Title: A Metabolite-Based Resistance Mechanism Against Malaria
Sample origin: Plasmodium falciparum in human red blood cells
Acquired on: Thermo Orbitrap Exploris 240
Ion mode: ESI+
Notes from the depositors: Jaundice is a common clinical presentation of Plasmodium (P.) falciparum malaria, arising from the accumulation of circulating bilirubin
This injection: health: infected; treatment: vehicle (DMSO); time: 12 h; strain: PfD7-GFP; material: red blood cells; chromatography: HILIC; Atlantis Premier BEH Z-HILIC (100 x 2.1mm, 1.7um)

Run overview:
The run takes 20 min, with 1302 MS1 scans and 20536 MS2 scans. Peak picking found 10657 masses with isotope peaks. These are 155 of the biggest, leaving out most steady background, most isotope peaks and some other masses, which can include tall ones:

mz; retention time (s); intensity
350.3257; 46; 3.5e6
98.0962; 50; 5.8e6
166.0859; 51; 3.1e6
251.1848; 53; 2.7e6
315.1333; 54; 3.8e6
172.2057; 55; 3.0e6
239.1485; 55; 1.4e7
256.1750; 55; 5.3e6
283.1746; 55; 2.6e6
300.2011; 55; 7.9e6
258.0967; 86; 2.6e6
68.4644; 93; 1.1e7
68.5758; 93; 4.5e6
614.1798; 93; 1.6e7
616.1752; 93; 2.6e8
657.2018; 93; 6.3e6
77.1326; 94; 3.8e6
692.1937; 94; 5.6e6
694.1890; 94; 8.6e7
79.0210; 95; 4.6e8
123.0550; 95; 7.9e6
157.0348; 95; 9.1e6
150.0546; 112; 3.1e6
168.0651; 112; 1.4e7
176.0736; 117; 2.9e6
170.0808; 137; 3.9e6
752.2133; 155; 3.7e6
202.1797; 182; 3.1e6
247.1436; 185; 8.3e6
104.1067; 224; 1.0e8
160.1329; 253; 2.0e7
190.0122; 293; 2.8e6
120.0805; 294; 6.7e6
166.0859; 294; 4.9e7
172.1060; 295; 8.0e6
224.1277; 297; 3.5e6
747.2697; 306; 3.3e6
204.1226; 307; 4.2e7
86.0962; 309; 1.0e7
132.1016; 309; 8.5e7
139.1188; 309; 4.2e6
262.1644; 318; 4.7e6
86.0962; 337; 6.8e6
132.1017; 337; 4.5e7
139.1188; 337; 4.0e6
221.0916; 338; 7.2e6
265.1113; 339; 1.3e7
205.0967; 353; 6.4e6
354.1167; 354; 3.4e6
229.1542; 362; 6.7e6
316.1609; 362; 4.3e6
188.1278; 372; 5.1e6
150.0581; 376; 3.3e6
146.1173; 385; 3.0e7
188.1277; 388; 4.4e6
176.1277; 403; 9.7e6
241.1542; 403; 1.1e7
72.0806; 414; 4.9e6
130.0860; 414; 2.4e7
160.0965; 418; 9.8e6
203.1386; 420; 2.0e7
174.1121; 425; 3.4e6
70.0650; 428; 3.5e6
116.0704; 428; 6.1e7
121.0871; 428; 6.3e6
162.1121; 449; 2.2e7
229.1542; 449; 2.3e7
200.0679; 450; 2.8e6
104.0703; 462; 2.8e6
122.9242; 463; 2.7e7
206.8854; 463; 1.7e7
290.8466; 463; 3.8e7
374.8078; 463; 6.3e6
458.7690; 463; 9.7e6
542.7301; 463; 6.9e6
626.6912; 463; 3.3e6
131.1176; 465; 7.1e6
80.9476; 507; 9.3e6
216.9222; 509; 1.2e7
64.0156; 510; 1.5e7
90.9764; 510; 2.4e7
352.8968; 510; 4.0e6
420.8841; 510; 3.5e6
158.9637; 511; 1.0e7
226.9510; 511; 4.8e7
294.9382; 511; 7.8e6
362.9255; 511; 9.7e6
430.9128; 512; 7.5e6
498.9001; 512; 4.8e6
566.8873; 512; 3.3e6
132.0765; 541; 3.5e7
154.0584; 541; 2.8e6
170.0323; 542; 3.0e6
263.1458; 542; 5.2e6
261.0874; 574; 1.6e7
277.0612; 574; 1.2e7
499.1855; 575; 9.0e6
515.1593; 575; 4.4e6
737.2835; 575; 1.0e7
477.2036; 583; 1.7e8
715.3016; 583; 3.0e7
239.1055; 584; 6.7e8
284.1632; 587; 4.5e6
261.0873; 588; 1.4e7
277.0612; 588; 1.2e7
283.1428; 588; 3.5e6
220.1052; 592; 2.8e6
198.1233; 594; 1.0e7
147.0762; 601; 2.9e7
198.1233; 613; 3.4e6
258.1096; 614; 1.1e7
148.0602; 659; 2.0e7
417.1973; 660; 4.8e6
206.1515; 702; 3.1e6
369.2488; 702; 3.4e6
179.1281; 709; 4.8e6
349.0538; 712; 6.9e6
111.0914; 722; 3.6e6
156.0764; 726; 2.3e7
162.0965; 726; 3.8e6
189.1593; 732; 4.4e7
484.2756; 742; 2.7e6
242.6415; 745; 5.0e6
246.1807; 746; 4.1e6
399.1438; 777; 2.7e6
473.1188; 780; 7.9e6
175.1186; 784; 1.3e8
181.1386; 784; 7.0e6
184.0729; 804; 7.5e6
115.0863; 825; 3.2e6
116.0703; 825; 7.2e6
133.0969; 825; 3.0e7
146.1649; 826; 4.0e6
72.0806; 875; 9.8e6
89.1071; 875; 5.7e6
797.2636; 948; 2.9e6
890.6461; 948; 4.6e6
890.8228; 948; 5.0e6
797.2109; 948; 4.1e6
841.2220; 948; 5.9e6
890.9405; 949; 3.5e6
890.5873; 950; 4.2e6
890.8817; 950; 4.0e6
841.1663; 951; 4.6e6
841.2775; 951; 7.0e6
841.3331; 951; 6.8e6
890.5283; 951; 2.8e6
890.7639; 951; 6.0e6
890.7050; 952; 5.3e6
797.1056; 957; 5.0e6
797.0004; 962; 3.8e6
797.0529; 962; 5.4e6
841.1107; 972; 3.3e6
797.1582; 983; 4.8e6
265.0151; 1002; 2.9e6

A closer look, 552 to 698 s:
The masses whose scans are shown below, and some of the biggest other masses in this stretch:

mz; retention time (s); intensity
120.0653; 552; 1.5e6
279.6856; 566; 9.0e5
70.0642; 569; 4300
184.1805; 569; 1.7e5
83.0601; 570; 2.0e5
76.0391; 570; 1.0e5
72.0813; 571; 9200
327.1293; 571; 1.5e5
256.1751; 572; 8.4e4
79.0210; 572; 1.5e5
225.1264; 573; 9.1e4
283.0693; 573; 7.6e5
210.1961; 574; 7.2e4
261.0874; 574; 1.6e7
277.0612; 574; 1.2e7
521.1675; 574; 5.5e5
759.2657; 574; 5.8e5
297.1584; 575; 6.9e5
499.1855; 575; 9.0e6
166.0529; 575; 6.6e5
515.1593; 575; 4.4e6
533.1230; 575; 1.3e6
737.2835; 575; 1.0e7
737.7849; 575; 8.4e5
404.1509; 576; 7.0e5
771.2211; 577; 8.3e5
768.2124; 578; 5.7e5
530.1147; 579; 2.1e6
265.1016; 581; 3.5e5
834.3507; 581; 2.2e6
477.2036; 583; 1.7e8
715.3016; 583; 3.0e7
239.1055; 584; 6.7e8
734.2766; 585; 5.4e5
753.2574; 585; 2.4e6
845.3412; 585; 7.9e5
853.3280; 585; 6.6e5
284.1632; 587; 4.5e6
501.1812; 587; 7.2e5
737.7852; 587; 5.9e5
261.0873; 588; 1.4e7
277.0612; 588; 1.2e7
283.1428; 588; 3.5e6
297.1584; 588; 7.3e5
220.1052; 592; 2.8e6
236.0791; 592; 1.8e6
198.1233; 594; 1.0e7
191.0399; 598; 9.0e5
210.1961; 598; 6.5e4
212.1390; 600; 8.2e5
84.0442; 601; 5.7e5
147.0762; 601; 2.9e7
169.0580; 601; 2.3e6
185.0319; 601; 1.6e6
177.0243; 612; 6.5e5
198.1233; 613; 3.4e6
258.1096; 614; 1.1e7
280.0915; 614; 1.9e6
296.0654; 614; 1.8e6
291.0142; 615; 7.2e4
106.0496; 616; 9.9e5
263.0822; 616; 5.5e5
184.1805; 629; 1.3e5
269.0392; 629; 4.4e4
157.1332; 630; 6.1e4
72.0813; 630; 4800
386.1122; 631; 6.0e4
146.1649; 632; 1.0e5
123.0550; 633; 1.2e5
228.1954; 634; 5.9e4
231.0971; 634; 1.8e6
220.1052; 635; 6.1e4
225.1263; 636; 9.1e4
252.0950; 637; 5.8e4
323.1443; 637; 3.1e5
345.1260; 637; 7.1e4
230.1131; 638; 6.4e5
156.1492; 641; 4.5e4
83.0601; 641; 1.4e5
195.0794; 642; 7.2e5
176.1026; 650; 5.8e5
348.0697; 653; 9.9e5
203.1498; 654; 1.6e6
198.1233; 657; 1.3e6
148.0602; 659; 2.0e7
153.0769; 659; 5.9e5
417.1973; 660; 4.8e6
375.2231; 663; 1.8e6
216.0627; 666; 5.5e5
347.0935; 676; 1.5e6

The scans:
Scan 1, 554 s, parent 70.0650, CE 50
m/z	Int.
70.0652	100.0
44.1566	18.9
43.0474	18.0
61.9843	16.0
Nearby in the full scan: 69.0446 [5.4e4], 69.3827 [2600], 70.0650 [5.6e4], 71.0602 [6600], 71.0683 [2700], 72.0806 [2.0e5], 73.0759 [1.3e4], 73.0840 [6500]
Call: Ion formula probably C4H8N+. May be an in-source fragment.

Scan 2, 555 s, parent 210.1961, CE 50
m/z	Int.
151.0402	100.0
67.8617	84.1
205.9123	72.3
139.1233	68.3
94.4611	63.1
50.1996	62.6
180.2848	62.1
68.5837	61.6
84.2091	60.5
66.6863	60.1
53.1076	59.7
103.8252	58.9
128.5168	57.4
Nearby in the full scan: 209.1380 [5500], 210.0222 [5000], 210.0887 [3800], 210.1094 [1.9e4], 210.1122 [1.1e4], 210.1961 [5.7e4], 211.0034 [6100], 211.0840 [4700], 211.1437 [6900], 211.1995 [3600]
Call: Ion formula probably C12H24N3+. A better scan would help confirm this. Some main peaks are unassigned, so the spectrum may be mixed.

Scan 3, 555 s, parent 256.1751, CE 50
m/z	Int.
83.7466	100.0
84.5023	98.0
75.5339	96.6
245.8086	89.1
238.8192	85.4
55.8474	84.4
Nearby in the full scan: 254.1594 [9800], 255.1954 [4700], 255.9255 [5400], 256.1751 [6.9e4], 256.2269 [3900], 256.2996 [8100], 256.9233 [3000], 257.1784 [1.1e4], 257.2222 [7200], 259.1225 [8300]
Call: Composition C10H26NO6+; not identified further. This ion alone may not settle the call. Some main peaks are unassigned, so the spectrum may be mixed.

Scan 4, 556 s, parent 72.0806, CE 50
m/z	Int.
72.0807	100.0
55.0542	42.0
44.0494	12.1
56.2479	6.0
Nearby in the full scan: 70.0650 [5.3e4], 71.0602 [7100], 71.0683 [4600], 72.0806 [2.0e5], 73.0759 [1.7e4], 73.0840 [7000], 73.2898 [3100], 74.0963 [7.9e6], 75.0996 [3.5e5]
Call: Likely formula C4H9N ([M+H]+, ion C4H10N+).
Peak formulas, by exact mass:
- 72.0807: C4H10N+ precursor
- 55.0542: C4H7+
- 44.0494: C2H6N+
Chance of each structure:
- Pyrrolidine, C1CCNC1 as [M+H]+ 0.22
- 1-aminobutan-2-ol, CCC(O)CN as [M+H-H2O]+ 0.03
- not listed 0.75

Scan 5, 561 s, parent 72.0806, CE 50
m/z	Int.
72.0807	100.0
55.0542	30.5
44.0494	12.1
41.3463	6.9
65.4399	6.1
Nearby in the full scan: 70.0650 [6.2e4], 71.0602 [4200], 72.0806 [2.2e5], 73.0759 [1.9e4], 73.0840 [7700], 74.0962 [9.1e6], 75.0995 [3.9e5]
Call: Likely formula C4H9N ([M+H]+, ion C4H10N+).
Peak formulas, by exact mass:
- 72.0807: C4H10N+ precursor
- 55.0542: C4H7+
- 44.0494: C2H6N+
Chance of each structure:
- Pyrrolidine, C1CCNC1 as [M+H]+ 0.22
- 1-aminobutan-2-ol, CCC(O)CN as [M+H-H2O]+ 0.03
- not listed 0.75

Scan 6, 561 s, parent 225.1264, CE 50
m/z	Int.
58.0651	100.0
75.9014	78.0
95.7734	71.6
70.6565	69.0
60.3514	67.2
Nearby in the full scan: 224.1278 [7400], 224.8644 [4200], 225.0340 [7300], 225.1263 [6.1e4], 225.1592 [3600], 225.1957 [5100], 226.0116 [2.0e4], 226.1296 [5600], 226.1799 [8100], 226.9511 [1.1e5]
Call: Composition C8H21N2O3S+; not identified further. A better scan would help confirm this. Some main peaks are unassigned, so the spectrum may be mixed.

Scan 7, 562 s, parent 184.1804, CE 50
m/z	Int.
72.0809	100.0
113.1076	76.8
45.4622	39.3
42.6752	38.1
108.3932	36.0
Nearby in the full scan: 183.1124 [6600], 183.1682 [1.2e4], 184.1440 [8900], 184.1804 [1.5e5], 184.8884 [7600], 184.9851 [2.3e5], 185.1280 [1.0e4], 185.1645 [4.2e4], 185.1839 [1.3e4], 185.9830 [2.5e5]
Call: Composition C10H22N3+; not identified further.
Peak formulas, by exact mass:
- 113.1076: C6H13N2+
- 72.0809: C4H10N+

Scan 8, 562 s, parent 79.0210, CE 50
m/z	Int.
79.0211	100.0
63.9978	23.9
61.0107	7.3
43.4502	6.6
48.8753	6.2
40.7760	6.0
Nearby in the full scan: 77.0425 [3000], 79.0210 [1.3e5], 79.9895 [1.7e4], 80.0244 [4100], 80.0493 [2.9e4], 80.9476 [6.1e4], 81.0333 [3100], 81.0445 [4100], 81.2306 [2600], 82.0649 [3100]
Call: Dimethyl sulfoxide, C[S+](C)[O-]; C2H6OS, [M+H]+. No standard was run.
Peak formulas, by exact mass:
- 79.0211: C2H7OS+ precursor
- 61.0107: C2H5S+
Chance of each structure for C2H6OS [M+H]+:
- Dimethyl sulfoxide, C[S+](C)[O-] 0.90
- not listed 0.10

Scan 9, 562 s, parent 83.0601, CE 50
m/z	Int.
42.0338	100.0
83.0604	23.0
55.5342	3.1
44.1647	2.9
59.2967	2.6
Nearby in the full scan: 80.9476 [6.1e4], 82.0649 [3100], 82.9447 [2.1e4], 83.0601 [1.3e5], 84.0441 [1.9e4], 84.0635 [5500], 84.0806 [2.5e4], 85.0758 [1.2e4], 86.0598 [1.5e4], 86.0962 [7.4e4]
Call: Composition C4H7N2+; not identified further. A better scan would help confirm this.
Peak formulas, by exact mass:
- 83.0604: C4H7N2+ precursor
- 42.0338: C2H4N+

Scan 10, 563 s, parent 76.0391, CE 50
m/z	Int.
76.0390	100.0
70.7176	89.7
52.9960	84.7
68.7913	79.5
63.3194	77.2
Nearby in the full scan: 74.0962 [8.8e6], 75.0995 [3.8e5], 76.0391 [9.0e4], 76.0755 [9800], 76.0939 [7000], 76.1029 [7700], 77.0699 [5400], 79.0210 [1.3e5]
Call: Ion formula probably C2H6NO2+. A better scan would help confirm this. Some main peaks are unassigned, so the spectrum may be mixed.

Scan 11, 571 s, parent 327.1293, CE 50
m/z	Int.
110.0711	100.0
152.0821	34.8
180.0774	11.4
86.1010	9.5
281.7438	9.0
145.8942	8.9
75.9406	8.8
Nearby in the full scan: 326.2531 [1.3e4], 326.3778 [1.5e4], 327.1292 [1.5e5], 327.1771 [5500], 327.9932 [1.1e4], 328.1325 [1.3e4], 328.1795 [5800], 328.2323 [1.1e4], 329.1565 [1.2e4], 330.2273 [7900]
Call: Likely formula C13H18N4O6 ([M+H]+, ion C13H19N4O6+).
Peak formulas, by exact mass:
- 180.0774: C8H10N3O2+
- 152.0821: C7H10N3O+
- 110.0711: C5H8N3+
Chance of each structure for C13H18N4O6 [M+H]+:
- CC(=O)NC(Cc1cnc[nH]1)C(=O)NC(CCC(=O)O)C(=O)O (in silico) 0.14
- not listed 0.86

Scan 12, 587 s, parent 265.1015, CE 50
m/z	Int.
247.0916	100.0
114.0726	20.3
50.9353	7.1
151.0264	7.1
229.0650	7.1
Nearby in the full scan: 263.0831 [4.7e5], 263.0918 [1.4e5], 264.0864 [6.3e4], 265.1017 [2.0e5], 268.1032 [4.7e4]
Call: Precursor loses H2O to 247.0916. Ranked ion formulas (unconfirmed): C18H14FO+, score 0.94. Top candidate: [M+H]+ of C18H13FO.

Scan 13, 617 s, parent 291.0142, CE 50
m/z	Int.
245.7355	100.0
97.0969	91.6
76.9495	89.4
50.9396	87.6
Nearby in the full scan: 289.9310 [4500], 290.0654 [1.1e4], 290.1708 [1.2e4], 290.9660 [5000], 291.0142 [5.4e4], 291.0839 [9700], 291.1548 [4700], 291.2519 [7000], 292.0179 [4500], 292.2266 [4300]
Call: Reads as inorganic or metal-containing ion.

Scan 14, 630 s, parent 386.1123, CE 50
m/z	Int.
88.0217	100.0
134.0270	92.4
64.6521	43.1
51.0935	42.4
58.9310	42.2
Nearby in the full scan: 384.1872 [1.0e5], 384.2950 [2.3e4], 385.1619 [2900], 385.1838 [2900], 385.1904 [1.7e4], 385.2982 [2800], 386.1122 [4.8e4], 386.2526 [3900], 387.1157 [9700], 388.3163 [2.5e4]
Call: [M+H]+ of C14H19N5O6S, probably NC(CCSCC1OC(n2cnc3c(O)ncnc32)C(O)C1O)C(=O)O.
Peak formulas, by exact mass:
- 134.0270: C4H8NO2S+ (*SCCC(N)C(=O)O)
- 88.0217: C3H6NS+
Chance of each structure for C14H19N5O6S [M+H]+:
- NC(CCSCC1OC(n2cnc3c(O)ncnc32)C(O)C1O)C(=O)O 0.76
- not listed 0.24

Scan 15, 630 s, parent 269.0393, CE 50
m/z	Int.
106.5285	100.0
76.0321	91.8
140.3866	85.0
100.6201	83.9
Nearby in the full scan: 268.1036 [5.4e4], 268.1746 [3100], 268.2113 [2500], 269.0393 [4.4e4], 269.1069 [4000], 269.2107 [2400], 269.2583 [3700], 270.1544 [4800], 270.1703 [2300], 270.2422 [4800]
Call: Composition C6H15NaO8P+; not identified further. This ion alone may not settle the call. Some main peaks are unassigned, so the spectrum may be mixed.

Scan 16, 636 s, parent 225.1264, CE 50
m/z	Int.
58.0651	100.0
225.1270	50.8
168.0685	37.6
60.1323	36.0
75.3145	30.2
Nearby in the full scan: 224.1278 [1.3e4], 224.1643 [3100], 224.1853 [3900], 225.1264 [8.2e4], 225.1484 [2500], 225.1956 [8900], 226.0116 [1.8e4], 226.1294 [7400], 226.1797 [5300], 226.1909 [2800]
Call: Composition C8H21N2O3S+; not identified further.
Peak formulas, by exact mass:
- 225.1270: C8H21N2O3S+ precursor
- 168.0685: C5H14NO3S+
- 58.0651: C3H8N+

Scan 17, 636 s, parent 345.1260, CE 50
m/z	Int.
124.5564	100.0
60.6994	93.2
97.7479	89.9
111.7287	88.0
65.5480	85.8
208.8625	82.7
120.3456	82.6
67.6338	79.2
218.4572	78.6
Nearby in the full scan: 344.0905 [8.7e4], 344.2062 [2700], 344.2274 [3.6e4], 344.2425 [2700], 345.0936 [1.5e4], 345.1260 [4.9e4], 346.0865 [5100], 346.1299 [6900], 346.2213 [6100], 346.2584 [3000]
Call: Ion formula probably C12H22N2NaO8+. This ion alone may not settle the call. Some main peaks are unassigned, so the spectrum may be mixed.

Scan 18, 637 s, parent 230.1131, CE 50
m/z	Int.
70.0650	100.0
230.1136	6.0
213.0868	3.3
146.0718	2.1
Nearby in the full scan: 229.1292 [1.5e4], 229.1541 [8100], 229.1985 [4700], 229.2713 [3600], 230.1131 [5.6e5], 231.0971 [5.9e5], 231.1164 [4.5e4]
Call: Composition C9H16N3O4+; not identified further.
Peak formulas, by exact mass:
- 230.1136: C9H16N3O4+ precursor
- 70.0650: C4H8N+
Chance of each structure for C9H15N3O4 [M+H]+:
- Pro-Gly-Gly, O=C(O)CNC(=O)CNC(=O)C1CCCN1 0.19
- not listed 0.81

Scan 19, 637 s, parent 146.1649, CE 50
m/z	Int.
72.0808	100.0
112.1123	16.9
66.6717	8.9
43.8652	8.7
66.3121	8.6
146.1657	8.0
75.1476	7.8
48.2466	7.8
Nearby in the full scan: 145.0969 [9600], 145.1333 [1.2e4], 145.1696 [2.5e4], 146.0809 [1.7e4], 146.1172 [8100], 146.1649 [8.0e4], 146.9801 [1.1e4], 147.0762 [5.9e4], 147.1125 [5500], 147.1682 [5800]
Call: [M+H]+ of C7H19N3; probably spermidine, NCCCCNCCCN or a near isomer. Likely class: Organonitrogen compounds.
Peak formulas, by exact mass:
- 146.1657: C7H20N3+ precursor
- 72.0808: C4H10N+
Chance of each structure for C7H19N3 [M+H]+:
- spermidine, NCCCCNCCCN 0.47
- not listed 0.53

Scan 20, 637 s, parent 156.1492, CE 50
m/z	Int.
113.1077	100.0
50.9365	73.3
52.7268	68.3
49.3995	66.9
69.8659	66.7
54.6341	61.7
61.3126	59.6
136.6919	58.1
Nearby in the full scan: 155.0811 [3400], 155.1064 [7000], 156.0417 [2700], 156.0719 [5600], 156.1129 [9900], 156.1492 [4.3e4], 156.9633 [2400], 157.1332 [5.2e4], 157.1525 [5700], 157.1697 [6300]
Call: Composition C8H18N3+; not identified further. A better scan would help confirm this. Some main peaks are unassigned, so the spectrum may be mixed.

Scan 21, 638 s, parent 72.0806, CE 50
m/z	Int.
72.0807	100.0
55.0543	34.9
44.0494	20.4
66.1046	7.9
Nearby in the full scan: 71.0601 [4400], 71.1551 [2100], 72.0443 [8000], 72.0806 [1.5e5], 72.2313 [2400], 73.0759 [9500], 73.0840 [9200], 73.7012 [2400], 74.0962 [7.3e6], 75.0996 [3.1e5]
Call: Likely formula C4H9N ([M+H]+, ion C4H10N+).
Peak formulas, by exact mass:
- 72.0807: C4H10N+ precursor
- 55.0543: C4H7+
- 44.0494: C2H6N+
Chance of each structure for C4H9N [M+H]+:
- Pyrrolidine, C1CCNC1 0.18
- butan-1-imine, CCCC=N 0.03
- not listed 0.79

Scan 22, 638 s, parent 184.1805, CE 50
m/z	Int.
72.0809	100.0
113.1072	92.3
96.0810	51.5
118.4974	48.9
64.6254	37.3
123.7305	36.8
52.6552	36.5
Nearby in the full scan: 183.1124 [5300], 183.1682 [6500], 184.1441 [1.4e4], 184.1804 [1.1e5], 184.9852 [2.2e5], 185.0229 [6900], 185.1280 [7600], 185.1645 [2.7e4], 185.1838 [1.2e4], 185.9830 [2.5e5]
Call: Composition C10H22N3+; not identified further.
Peak formulas, by exact mass:
- 113.1072: C6H13N2+
- 96.0810: C6H10N+
- 72.0809: C4H10N+

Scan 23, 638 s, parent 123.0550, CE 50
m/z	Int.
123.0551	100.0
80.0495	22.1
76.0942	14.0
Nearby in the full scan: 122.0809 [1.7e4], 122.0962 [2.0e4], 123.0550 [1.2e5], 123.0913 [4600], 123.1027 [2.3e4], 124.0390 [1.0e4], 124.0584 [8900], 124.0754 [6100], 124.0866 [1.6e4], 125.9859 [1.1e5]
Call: Likely formula C6H6N2O ([M+H]+, ion C6H7N2O+). A better scan would help confirm this.
Peak formulas, by exact mass:
- 123.0551: C6H7N2O+ precursor
- 80.0495: C5H6N+
Chance of each structure for C6H6N2O [M+H]+:
- Nicotinamide, NC(=O)c1cccnc1 0.39
- Isonicotinamide, NC(=O)c1ccncc1 0.07
- 4H-pyrrolo[1,2-e][1,2,5]oxadiazine, C1=NOc2cccn2C1 0.06
- not listed 0.48

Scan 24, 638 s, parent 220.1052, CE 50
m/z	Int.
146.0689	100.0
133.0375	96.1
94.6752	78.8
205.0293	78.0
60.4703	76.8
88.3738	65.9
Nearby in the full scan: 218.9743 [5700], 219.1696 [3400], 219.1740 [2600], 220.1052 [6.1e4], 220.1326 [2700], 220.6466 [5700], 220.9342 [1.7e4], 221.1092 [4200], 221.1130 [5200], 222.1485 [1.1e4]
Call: Ion formula probably C9H15N3NaO2+. Some main peaks are unassigned, so the spectrum may be mixed.

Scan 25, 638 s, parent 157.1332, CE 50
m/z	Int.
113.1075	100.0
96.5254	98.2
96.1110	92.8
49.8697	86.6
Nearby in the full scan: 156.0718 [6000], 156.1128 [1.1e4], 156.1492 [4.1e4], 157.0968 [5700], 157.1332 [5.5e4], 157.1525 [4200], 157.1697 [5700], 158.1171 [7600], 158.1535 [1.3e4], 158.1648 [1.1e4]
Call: Composition C8H17N2O+; not identified further. A better scan would help confirm this. Some main peaks are unassigned, so the spectrum may be mixed.

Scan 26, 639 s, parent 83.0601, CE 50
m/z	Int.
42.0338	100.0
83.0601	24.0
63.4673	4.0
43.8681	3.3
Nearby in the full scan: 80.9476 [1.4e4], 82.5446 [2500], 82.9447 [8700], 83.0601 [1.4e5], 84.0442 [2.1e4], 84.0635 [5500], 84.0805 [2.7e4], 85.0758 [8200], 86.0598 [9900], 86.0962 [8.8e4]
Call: Composition C4H7N2+; not identified further. A better scan would help confirm this.
Peak formulas, by exact mass:
- 83.0601: C4H7N2+ precursor
- 42.0338: C2H4N+

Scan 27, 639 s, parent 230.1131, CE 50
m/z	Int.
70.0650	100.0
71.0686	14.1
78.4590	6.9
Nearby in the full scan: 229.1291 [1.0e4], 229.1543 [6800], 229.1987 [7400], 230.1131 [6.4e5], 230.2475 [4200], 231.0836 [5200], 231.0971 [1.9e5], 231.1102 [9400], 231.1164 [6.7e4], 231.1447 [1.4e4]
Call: Composition C9H16N3O4+; not identified further. Likely class: Carboxylic acids and derivatives.
Peak formulas, by exact mass:
- 70.0650: C4H8N+

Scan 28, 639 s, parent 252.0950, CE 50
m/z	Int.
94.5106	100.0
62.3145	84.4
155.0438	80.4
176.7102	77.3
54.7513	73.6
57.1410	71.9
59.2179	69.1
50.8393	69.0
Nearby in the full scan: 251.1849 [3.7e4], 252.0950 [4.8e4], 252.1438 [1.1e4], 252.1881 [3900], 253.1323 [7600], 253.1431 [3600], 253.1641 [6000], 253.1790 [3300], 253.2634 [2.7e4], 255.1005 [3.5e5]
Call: Composition C9H15N3NaO4+; not identified further. This ion alone may not settle the call. Some main peaks are unassigned, so the spectrum may be mixed.

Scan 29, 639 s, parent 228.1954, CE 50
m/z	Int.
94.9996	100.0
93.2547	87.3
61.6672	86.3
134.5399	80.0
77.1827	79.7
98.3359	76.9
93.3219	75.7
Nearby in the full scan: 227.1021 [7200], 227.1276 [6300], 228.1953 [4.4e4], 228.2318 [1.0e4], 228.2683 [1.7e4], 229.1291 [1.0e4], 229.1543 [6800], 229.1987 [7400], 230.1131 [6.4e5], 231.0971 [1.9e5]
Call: Composition C13H26NO2+; not identified further. A better scan would help confirm this. Some main peaks are unassigned, so the spectrum may be mixed.

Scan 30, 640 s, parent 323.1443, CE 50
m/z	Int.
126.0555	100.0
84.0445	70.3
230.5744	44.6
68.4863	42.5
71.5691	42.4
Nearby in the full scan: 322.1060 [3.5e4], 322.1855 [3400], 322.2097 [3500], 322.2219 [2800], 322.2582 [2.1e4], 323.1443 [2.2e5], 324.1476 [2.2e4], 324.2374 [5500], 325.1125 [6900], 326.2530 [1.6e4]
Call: Composition C12H23N2O8+; not identified further.
Peak formulas, by exact mass:
- 126.0555: C6H8NO2+
- 84.0445: C4H6NO+

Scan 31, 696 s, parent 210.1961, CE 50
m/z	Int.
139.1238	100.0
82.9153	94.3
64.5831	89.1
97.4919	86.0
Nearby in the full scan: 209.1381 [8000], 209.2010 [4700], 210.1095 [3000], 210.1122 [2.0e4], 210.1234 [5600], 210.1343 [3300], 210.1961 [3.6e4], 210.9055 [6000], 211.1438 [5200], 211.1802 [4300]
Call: Ion formula probably C12H24N3+. A better scan would help confirm this. Some main peaks are unassigned, so the spectrum may be mixed.

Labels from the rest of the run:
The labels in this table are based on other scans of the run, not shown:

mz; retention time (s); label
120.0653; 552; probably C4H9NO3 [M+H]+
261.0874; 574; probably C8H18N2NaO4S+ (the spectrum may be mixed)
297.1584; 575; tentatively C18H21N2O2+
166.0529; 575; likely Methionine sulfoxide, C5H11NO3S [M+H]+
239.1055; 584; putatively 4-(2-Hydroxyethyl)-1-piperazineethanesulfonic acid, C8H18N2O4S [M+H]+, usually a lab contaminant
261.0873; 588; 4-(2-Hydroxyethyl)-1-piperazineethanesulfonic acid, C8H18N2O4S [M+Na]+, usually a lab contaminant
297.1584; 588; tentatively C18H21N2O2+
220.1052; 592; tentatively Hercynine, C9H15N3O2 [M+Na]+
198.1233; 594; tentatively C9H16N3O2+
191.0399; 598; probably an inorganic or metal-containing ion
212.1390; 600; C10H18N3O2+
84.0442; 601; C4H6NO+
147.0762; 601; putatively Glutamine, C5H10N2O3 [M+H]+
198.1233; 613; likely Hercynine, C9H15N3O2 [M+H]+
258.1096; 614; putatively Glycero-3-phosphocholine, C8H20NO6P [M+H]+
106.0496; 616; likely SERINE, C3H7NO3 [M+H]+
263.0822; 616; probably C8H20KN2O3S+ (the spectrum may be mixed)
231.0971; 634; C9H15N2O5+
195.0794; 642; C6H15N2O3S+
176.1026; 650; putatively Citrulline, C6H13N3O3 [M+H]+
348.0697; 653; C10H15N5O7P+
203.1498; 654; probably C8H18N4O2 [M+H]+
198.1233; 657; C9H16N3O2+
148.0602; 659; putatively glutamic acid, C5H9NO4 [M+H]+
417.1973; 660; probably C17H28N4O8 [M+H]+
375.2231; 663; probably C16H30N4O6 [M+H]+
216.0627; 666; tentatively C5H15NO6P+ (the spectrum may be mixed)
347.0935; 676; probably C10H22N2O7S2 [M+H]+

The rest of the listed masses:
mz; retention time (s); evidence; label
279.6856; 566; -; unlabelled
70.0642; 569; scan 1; tentatively C4H8N+
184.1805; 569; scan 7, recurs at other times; C10H22N3+ (perhaps background, or a peak's tail)
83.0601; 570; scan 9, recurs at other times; probably C4H7N2+ (perhaps background, or a peak's tail)
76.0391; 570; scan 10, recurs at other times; tentatively C2H6NO2+ (the spectrum may be mixed) (perhaps background, or a peak's tail)
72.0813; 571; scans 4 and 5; probably C4H9N [M+H]+
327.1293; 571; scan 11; probably C13H18N4O6 [M+H]+
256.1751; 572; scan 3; probably C10H26NO6+ (the spectrum may be mixed)
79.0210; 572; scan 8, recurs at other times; Dimethyl sulfoxide, C2H6OS [M+H]+, usually a lab contaminant (perhaps background, or a peak's tail)
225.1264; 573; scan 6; probably C8H21N2O3S+ (the spectrum may be mixed)
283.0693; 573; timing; probably [M+2Na-H]+ of the molecule that gives 261.0874 (C8H18N2O4S)
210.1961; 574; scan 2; tentatively C12H24N3+ (the spectrum may be mixed)
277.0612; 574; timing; probably [M+K]+ of the molecule that gives 261.0874 (C8H18N2O4S)
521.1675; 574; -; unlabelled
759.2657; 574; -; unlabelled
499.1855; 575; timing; probably [2M+Na]+ of the molecule that gives 261.0874 (C8H18N2O4S)
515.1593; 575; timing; probably [2M+K]+ of the molecule that gives 261.0874 (C8H18N2O4S)
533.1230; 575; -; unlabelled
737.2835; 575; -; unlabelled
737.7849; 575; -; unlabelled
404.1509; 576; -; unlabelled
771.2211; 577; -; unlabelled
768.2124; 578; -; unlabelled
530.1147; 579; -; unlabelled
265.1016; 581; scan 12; unlabelled
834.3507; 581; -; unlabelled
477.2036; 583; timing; probably [2M+H]+ of the molecule that gives 239.1055 (C8H18N2O4S), usually a lab contaminant
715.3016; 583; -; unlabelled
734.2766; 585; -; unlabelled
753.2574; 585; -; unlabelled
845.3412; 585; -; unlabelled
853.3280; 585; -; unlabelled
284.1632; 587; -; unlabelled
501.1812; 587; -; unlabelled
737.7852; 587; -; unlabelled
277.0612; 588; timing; probably [M+K]+ of the molecule that gives 261.0873 (C8H18N2O4S), usually a lab contaminant
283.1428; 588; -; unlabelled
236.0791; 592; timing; probably [M+K]+ of the molecule that gives 220.1052 (tentatively Hercynine)
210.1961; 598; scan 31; tentatively C12H24N3+ (the spectrum may be mixed)
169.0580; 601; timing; probably [M+Na]+ of the molecule that gives 147.0762 (putatively Glutamine)
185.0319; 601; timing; probably [M+K]+ of the molecule that gives 147.0762 (putatively Glutamine)
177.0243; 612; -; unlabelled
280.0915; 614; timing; probably [M+Na]+ of the molecule that gives 258.1096 (putatively Glycero-3-phosphocholine)
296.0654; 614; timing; probably [M+K]+ of the molecule that gives 258.1096 (putatively Glycero-3-phosphocholine)
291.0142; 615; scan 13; probably an inorganic or metal-containing ion
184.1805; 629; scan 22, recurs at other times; C10H22N3+ (perhaps background, or a peak's tail)
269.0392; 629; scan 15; probably C6H15NaO8P+ (the spectrum may be mixed)
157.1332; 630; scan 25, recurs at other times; probably C8H17N2O+ (the spectrum may be mixed) (perhaps background, or a peak's tail)
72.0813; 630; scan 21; probably C4H9N [M+H]+
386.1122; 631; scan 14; likely NC(CCSCC1OC(n2cnc3c(O)ncnc32)C(O)C1O)C(=O)O, C14H19N5O6S [M+H]+
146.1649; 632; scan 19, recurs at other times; likely spermidine or an isomer, C7H19N3 [M+H]+ (perhaps background, or a peak's tail)
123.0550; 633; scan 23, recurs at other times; probably C6H6N2O [M+H]+ (perhaps background, or a peak's tail)
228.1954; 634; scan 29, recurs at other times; probably C13H26NO2+ (the spectrum may be mixed) (perhaps background, or a peak's tail)
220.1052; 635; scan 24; tentatively C9H15N3NaO2+ (the spectrum may be mixed)
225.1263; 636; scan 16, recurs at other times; C8H21N2O3S+ (perhaps background, or a peak's tail)
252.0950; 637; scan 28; probably C9H15N3NaO4+ (the spectrum may be mixed)
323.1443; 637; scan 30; C12H23N2O8+
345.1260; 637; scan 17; tentatively C12H22N2NaO8+ (the spectrum may be mixed)
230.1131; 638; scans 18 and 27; C9H16N3O4+
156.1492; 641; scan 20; probably C8H18N3+ (the spectrum may be mixed)
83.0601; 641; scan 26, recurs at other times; probably C4H7N2+ (perhaps background, or a peak's tail)
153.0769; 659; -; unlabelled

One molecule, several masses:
- At 574 s, 5 masses probably come from one molecule, C8H18N2O4S: 261.0874 [M+Na]+, 277.0612 [M+K]+, 283.0693 [M+2Na-H]+, 499.1855 [2M+Na]+ and 515.1593 [2M+K]+.
- At 584 s, 2 masses probably come from one molecule, putatively 4-(2-Hydroxyethyl)-1-piperazineethanesulfonic acid (C8H18N2O4S), usually a lab contaminant: 239.1055 [M+H]+ and 477.2036 [2M+H]+.
- At 588 s, 2 masses probably come from one molecule, 4-(2-Hydroxyethyl)-1-piperazineethanesulfonic acid (C8H18N2O4S), usually a lab contaminant: 261.0873 [M+Na]+ and 277.0612 [M+K]+.
- At 592 s, 2 masses probably come from one molecule, tentatively Hercynine (C9H15N3O2): 220.1052 [M+Na]+ and 236.0791 [M+K]+.
- At 601 s, 3 masses probably come from one molecule, putatively Glutamine (C5H10N2O3): 147.0762 [M+H]+, 169.0580 [M+Na]+ and 185.0319 [M+K]+.
- At 614 s, 3 masses probably come from one molecule, putatively Glycero-3-phosphocholine (C8H20NO6P): 258.1096 [M+H]+, 280.0915 [M+Na]+ and 296.0654 [M+K]+.